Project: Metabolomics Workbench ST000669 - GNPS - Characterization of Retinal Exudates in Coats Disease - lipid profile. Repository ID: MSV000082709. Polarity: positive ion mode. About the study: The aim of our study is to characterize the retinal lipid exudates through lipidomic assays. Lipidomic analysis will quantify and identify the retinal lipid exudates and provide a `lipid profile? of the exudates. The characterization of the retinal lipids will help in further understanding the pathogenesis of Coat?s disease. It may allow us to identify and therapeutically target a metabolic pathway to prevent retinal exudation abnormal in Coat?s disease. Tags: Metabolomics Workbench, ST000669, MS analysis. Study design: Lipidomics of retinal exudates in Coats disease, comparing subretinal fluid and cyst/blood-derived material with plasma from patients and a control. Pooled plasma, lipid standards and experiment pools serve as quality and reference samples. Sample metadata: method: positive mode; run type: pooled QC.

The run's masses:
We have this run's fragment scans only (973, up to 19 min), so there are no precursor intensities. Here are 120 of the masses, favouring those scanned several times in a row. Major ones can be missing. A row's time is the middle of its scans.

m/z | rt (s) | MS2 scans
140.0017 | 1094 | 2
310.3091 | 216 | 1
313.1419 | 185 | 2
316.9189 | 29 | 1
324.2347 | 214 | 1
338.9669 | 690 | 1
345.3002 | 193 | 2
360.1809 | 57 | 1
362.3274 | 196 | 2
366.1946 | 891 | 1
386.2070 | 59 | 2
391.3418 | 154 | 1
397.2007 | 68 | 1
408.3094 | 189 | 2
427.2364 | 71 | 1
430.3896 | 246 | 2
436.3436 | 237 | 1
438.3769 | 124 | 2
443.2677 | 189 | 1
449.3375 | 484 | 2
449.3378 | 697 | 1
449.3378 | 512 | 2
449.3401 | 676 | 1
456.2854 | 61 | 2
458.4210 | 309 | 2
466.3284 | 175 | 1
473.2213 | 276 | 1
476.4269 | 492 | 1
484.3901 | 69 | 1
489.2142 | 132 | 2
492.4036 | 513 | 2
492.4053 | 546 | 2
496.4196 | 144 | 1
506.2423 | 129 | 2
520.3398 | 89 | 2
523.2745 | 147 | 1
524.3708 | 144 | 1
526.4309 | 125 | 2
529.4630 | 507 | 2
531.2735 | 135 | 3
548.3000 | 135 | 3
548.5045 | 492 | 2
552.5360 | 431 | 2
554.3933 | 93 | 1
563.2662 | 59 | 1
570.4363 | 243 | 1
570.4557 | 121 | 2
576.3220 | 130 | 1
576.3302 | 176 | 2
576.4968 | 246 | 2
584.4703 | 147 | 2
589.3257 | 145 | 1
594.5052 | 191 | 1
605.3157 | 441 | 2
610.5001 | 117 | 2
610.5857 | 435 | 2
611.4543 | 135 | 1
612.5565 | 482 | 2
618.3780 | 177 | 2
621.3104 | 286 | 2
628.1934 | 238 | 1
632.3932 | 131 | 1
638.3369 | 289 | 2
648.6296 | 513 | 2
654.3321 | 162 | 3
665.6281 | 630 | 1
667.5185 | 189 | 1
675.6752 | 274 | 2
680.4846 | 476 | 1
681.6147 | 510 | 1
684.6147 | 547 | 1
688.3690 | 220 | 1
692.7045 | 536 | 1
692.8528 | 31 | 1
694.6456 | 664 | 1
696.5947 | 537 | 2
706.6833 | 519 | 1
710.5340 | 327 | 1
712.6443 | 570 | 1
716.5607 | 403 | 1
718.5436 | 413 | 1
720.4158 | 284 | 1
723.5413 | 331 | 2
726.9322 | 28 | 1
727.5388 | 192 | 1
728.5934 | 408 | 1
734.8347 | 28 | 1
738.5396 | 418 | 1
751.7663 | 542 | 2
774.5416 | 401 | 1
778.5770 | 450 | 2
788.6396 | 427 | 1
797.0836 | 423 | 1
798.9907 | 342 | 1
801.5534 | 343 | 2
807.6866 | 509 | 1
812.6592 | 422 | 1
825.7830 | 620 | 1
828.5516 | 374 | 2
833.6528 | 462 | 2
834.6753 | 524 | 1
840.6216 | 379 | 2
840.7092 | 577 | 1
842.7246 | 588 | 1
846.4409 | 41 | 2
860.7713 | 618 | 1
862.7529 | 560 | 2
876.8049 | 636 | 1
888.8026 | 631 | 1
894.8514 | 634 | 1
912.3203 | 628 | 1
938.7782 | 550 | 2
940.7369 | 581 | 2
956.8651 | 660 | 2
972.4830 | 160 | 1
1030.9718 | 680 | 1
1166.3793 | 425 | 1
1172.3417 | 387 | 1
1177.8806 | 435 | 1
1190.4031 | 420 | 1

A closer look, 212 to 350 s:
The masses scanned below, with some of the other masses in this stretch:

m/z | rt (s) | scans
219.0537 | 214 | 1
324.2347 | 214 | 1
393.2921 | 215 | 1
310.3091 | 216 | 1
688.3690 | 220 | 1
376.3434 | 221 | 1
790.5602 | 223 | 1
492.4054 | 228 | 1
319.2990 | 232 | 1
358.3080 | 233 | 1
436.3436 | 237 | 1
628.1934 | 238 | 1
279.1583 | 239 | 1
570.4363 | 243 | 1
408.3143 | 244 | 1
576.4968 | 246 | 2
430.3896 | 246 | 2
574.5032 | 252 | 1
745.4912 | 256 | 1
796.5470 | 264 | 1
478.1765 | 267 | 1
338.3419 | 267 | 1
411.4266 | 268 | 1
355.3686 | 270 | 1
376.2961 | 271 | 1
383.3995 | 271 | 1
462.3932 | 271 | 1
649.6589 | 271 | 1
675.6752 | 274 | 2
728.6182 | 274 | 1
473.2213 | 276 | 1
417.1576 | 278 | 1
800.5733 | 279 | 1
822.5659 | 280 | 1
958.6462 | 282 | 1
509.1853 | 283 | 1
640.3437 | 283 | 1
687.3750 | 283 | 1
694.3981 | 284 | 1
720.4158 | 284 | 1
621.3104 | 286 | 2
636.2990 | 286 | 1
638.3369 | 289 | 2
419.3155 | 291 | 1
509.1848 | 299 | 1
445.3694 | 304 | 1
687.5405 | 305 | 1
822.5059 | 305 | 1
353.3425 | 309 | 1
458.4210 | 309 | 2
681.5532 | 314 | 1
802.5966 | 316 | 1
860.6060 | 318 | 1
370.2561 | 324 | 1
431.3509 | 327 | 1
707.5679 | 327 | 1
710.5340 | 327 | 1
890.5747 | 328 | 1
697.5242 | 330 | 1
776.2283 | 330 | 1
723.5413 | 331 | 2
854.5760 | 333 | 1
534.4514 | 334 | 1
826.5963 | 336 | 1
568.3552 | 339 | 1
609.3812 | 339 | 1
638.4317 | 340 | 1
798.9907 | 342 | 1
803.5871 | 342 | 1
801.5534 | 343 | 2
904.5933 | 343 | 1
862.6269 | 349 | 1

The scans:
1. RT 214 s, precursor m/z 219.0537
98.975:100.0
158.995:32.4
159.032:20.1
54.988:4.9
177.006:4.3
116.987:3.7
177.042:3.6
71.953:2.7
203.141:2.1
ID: Reads as metal adduct ion. Confidence 0.60.

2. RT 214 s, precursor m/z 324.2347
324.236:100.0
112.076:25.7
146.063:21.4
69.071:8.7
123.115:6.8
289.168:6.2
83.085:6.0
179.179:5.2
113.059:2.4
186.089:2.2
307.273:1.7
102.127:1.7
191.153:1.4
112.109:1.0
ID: Best ion formula, uncertain: C19H34NOS+. Confidence 0.51.
Annotated peaks:
  69.071 C5H9+
  83.085 C6H11+
  102.127 C6H16N+
  112.076 C6H10NO+
  146.063 C6H12NOS+ loss of C13H22
  179.179 C13H23+ loss of C6H11NOS
  324.236 C19H34NOS+ precursor

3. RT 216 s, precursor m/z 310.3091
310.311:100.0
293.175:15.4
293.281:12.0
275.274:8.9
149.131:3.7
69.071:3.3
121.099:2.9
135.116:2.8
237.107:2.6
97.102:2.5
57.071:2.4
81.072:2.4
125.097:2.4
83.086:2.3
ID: Losses from the precursor: NH3 to 293.281. Small ions: 97.102 C7H13+, 83.086 C6H11+, 69.071 C5H9+.

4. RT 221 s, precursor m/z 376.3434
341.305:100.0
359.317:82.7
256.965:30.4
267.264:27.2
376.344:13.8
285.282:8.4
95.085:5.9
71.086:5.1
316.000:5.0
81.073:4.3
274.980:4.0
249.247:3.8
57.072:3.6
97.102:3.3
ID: Losses from the precursor: NH3 to 359.317, H2O + NH3 to 341.305. Small ions: 95.085 C7H11+, 71.086 C5H11+.

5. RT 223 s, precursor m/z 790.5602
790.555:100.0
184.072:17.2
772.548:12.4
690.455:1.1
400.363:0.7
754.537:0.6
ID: C42H81NO10P+; most likely C42H80NO10P as [M+H]+. No structure assigned. Confidence 0.72.
Annotated peaks:
  184.072 C5H15NO4P+
  772.548 C42H79NO9P+ loss of H2O
  790.555 C42H81NO10P+ precursor

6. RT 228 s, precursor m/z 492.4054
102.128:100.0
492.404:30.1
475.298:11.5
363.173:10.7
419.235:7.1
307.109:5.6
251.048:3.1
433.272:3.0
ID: Small ions: 102.128 C6H16N+. Candidate ion formulas, none certain: C30H54NO4+, score 0.52. The first would be C30H53NO4 as [M+H]+.

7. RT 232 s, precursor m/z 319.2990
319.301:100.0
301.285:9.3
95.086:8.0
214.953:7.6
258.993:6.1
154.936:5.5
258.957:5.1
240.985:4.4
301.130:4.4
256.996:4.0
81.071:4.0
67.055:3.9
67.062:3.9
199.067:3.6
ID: Best ion formula, uncertain: C22H39O+. Another ion of the same compound would help confirm this.

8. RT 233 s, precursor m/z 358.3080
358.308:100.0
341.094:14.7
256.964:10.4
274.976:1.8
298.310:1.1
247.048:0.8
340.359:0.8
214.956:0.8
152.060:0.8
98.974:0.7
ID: Ion formula C22H41NNaO+; adduct and structure open. Another ion of the same compound would help confirm this.

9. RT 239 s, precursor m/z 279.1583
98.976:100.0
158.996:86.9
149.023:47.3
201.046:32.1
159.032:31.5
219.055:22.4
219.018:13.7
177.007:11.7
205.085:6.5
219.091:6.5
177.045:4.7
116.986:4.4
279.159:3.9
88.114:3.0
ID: Likely calcium adduct ion: CaC10H27N2O4+. Confidence 0.73.

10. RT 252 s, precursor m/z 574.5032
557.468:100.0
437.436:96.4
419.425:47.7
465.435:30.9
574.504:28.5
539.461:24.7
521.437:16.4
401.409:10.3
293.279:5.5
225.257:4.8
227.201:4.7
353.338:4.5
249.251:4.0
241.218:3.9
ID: Candidate ion formulas, none certain: C33H68NO6+, score 0.45.

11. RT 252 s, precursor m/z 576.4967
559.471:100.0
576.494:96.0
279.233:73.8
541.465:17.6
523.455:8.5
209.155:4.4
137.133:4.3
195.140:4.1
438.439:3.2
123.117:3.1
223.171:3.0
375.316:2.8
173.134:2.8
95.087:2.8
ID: Losses from the precursor: NH3 to 559.471. Candidate ion formulas, none certain: C36H66NO4+, score 0.61. The first would be C36H62O4 as [M+NH4]+. Assuming C36H66NO4+: assigned ions: 559.471 C36H63O4+, 541.465 C36H61O3+, 279.233 C18H31O2+, 137.133 C10H17+.

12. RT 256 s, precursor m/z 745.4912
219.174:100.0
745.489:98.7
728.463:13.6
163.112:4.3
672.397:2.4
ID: [M+NH4]+ of C44H61N3O6; best candidate, uncertain: CC(C)(C)c1cc(Cn2c(=O)n(Cc3cc(C(C)(C)C)c(O)c(C(C)(C)C)c3)c(=O)n(Cc3cc(C(C)(C)C)c(O)c(C(C)(C)C)c3)c2=O)ccc1O. Confidence 0.67.
Annotated peaks:
  163.112 C11H15O+
  219.174 C15H23O+
  728.463 C44H62N3O6+ loss of NH3
  745.489 C44H65N4O6+ precursor
Ranked candidates for C44H61N3O6 [M+NH4]+:
  CC(C)(C)c1cc(Cn2c(=O)n(Cc3cc(C(C)(C)C)c(O)c(C(C)(C)C)c3)c(=O)n(Cc3cc(C(C)(C)C)c(O)c(C(C)(C)C)c3)c2=O)ccc1O (0.67)
  something else (0.33)

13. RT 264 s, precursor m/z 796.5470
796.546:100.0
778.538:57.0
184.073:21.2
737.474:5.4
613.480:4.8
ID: C44H79NO9P+; most likely C44H78NO9P as [M+H]+. No structure assigned. Confidence 0.76.
Annotated peaks:
  184.073 C5H15NO4P+
  737.474 C41H70O9P+ loss of C3H9N
  778.538 C44H77NO8P+ loss of H2O
  796.546 C44H79NO9P+ precursor

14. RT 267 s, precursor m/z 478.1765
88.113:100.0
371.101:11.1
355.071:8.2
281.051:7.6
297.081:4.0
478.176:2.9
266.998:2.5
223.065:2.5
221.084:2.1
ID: Small ions: 88.113 C5H14N+. Candidate ion formulas, none certain: C20H32NO10S+, score 0.13.

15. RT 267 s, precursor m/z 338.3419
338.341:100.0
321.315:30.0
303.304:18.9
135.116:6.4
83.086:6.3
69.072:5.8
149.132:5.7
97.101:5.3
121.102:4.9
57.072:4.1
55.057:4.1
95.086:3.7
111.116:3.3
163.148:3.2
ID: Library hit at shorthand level: FA 22:1 amide | C22H43NO | [M+H]+.
Annotated peaks:
  83.086 C6H11+
  95.086 C7H11+
  97.101 C7H13+
  111.116 C8H15+
  121.102 C9H13+
  135.116 C10H15+
  149.132 C11H17+
  163.148 C12H19+
  303.304 C22H39+ loss of H2O + NH3
  321.315 C22H41O+ loss of NH3
  338.341 C22H44NO+ precursor

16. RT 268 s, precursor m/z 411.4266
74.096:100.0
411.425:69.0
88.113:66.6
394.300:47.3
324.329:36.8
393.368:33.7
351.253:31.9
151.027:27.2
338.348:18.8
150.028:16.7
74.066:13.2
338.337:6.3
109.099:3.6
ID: Small ions: 88.113 C5H14N+, 74.096 C4H12N+.

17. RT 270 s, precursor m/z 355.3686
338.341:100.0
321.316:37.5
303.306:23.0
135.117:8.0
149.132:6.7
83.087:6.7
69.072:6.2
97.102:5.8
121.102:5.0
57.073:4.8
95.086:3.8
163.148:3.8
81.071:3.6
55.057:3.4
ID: Comes out with scan 15, and the two masses fit one molecule, C22H43NO, as [M+H]+ there and [M+NH4]+ here. The ion is then C22H47N2O+.
Annotated peaks:
  97.102 C7H13+
  121.102 C9H13+
  135.117 C10H15+
  149.132 C11H17+
  338.341 C22H44NO+ loss of NH3

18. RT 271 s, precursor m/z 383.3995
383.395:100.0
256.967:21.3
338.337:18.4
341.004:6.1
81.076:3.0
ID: C24H51N2O+; most likely C24H50N2O as [M+H]+. No structure assigned.

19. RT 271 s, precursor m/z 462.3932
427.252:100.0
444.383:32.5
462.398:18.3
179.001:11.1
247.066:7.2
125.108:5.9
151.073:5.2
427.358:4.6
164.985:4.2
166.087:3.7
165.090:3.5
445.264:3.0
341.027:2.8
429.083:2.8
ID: Losses from the precursor: H2O to 444.383. Small ions: 125.108 C7H13N2+.

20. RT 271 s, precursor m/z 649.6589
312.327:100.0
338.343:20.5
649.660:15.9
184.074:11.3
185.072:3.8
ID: Best ion formula, uncertain: C42H85N2O2+. Confidence 0.62.
Annotated peaks:
  312.327 C20H42NO+
  338.343 C22H44NO+
  649.660 C42H85N2O2+ precursor

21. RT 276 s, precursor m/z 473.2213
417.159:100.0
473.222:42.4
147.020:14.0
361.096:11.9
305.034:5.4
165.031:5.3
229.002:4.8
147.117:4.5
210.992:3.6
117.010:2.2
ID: Losses from the precursor: C4H8 to 417.159. Candidate ion formulas, none certain: C23H39O6P2+, score 0.18.

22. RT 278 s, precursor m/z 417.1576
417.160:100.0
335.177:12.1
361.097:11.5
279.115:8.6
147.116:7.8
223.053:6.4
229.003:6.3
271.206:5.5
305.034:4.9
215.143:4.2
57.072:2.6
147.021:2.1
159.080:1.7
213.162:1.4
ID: [M+H]+ of C19H30O6P2, probably CC(C)(C)c1ccc(OP2OCC3(COP(O)OC3)CO2)c(C(C)(C)C)c1. Confidence 0.79.
Annotated peaks:
  147.021 C5H8O3P+
  147.116 C11H15+
  159.080 C11H11O+
  215.143 C15H19O+
  223.053 C11H12O3P+ loss of C8H19O3P
  229.003 C5H11O6P2+ (*OP1OCC2(COP(O)OC2)CO1)
  279.115 C15H20O3P+ loss of C4H11O3P
  305.034 C11H15O6P2+ loss of C8H16
  335.177 C19H28O3P+ loss of H3O3P
  361.097 C15H23O6P2+ loss of C4H8
  417.160 C19H31O6P2+ precursor
Ranked candidates for C19H30O6P2 [M+H]+:
  CC(C)(C)c1ccc(OP2OCC3(COP(O)OC3)CO2)c(C(C)(C)C)c1 (0.79)
  something else (0.21)

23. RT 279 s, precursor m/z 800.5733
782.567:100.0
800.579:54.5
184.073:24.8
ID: Best ion formula, uncertain: C44H81NO9P+. The selected precursor is its M+2 isotope peak.

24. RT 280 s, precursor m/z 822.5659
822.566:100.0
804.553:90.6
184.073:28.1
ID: Likely the lipid PC 38:6;O (C46H80NO9P, [M+H]+). Confidence 0.83.
Annotated peaks:
  184.073 C5H15NO4P+
  804.553 C46H79NO8P+ loss of H2O
  822.566 C46H81NO9P+ precursor

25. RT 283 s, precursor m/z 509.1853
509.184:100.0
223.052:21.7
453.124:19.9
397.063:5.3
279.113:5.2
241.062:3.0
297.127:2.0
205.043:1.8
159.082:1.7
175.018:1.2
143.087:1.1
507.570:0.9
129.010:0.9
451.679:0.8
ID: Reads as metal adduct ion. Confidence 0.66.

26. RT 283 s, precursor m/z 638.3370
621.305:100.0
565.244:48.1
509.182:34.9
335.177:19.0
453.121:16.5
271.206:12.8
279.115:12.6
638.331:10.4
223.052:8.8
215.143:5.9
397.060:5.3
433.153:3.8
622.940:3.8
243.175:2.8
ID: Best ion formula, uncertain: C33H54NO7P2+.

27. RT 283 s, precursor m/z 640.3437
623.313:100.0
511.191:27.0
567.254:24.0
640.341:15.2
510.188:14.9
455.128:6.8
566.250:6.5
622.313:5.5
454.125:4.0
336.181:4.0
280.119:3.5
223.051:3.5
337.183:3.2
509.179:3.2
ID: Candidate ion formulas, none certain: C27H56NNaO12P+, score 0.12.

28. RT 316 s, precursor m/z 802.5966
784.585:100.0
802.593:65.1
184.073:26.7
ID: Best ion formula, uncertain: C44H85NO9P+. Confidence 0.52.
Annotated peaks:
  184.073 C5H15NO4P+
  784.585 C44H83NO8P+ loss of H2O
  802.593 C44H85NO9P+ precursor

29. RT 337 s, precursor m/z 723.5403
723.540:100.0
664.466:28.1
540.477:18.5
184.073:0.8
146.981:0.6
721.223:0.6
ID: Tentatively the lipid SM 34:2;O2 (C39H77N2O6P, [M+Na]+). Confidence 0.55.
Annotated peaks:
  664.466 C36H68NNaO6P+ loss of C3H9N
  723.540 C39H77N2NaO6P+ precursor

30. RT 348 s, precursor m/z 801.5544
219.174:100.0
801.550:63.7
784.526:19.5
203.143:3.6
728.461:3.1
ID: [M+NH4]+ of C48H69N3O6; best candidate, uncertain: Irganox 3114, CC(C)(C)c1cc(Cn2c(=O)n(Cc3cc(C(C)(C)C)c(O)c(C(C)(C)C)c3)c(=O)n(Cc3cc(C(C)(C)C)c(O)c(C(C)(C)C)c3)c2=O)cc(C(C)(C)C)c1O. Confidence 0.65.
Annotated peaks:
  219.174 C15H23O+
  784.526 C48H70N3O6+ loss of NH3
  801.550 C48H73N4O6+ precursor
Ranked candidates for C48H69N3O6 [M+NH4]+:
  Irganox 3114, CC(C)(C)c1cc(Cn2c(=O)n(Cc3cc(C(C)(C)C)c(O)c(C(C)(C)C)c3)c(=O)n(Cc3cc(C(C)(C)C)c(O)c(C(C)(C)C)c3)c2=O)cc(C(C)(C)C)c1O (0.65)
  something else (0.35)

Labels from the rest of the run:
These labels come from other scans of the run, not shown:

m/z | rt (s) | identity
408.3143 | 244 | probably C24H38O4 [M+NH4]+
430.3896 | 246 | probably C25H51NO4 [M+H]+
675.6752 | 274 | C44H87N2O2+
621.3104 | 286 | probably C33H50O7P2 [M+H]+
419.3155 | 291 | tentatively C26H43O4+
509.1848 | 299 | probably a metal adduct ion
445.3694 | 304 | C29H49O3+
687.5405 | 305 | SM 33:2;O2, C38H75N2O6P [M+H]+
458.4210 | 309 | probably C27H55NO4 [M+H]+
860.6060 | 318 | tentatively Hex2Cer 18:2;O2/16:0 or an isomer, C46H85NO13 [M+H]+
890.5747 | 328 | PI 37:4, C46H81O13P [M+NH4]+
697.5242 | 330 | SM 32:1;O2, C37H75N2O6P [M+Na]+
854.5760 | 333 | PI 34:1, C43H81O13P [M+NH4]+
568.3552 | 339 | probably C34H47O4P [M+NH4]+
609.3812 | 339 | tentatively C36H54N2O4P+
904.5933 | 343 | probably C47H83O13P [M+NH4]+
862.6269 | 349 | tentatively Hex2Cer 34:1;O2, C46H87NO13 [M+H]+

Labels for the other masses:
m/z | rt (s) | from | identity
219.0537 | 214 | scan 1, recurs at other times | probably a metal adduct ion (perhaps background, or a peak's tail)
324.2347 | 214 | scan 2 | tentatively C19H34NOS+
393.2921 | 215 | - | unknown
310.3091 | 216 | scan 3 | unknown
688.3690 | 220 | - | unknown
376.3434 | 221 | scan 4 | unknown
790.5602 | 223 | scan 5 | probably C42H80NO10P [M+H]+
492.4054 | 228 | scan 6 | unknown
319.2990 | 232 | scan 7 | tentatively C22H39O+
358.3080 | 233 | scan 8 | probably C22H41NNaO+
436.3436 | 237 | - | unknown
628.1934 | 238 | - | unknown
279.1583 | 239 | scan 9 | probably a calcium adduct ion
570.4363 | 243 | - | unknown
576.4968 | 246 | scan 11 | unknown
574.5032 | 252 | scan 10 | unknown
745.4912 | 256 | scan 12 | tentatively CC(C)(C)c1cc(Cn2c(=O)n(Cc3cc(C(C)(C)C)c(O)c(C(C)(C)C)c3)c(=O)n(Cc3cc(C(C)(C)C)c(O)c(C(C)(C)C)c3)c2=O)ccc1O, C44H61N3O6 [M+NH4]+, usually a lab contaminant
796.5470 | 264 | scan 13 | probably C44H78NO9P [M+H]+
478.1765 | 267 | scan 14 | unknown
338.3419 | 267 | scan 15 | putatively FA 22:1 amide, C22H43NO [M+H]+, usually a lab contaminant
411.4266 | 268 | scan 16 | unknown
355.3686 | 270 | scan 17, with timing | probably [M+NH4]+ of the molecule that gives 338.3419 (putatively FA 22:1 amide), usually a lab contaminant
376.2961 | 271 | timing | probably [M+K]+ of the molecule that gives 338.3419 (putatively FA 22:1 amide), usually a lab contaminant
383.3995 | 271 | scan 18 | probably C24H50N2O [M+H]+
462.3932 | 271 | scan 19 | unknown
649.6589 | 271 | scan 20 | tentatively C42H85N2O2+
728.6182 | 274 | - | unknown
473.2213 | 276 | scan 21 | unknown
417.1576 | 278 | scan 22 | likely CC(C)(C)c1ccc(OP2OCC3(COP(O)OC3)CO2)c(C(C)(C)C)c1, C19H30O6P2 [M+H]+, usually a lab contaminant
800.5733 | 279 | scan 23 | perhaps an isotope peak of C44H81NO9P+
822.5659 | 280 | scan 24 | likely PC 38:6;O, C46H80NO9P [M+H]+
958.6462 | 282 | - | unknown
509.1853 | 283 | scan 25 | probably a metal adduct ion
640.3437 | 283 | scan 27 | unknown
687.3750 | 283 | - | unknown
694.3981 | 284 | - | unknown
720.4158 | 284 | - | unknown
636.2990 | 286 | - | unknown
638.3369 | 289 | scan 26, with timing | probably [M+NH4]+ of the molecule that gives 621.3104 (C33H50O7P2)
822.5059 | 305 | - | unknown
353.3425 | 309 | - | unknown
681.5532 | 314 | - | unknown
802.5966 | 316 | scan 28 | tentatively C44H85NO9P+
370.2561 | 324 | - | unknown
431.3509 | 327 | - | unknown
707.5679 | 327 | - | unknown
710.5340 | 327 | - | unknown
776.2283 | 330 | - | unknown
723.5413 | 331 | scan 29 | tentatively SM 34:2;O2, C39H77N2O6P [M+Na]+
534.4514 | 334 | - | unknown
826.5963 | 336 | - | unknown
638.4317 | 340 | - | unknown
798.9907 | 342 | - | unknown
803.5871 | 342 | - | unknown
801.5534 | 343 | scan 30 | tentatively Irganox 3114, C48H69N3O6 [M+NH4]+, usually a lab contaminant

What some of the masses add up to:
- At 267 s, 3 masses probably come from one molecule, putatively FA 22:1 amide (C22H43NO), usually a lab contaminant: 338.3419 [M+H]+, 355.3686 [M+NH4]+ and 376.2961 [M+K]+.
- At 286 s, 2 masses probably come from one molecule, C33H50O7P2: 621.3104 [M+H]+ and 638.3369 [M+NH4]+.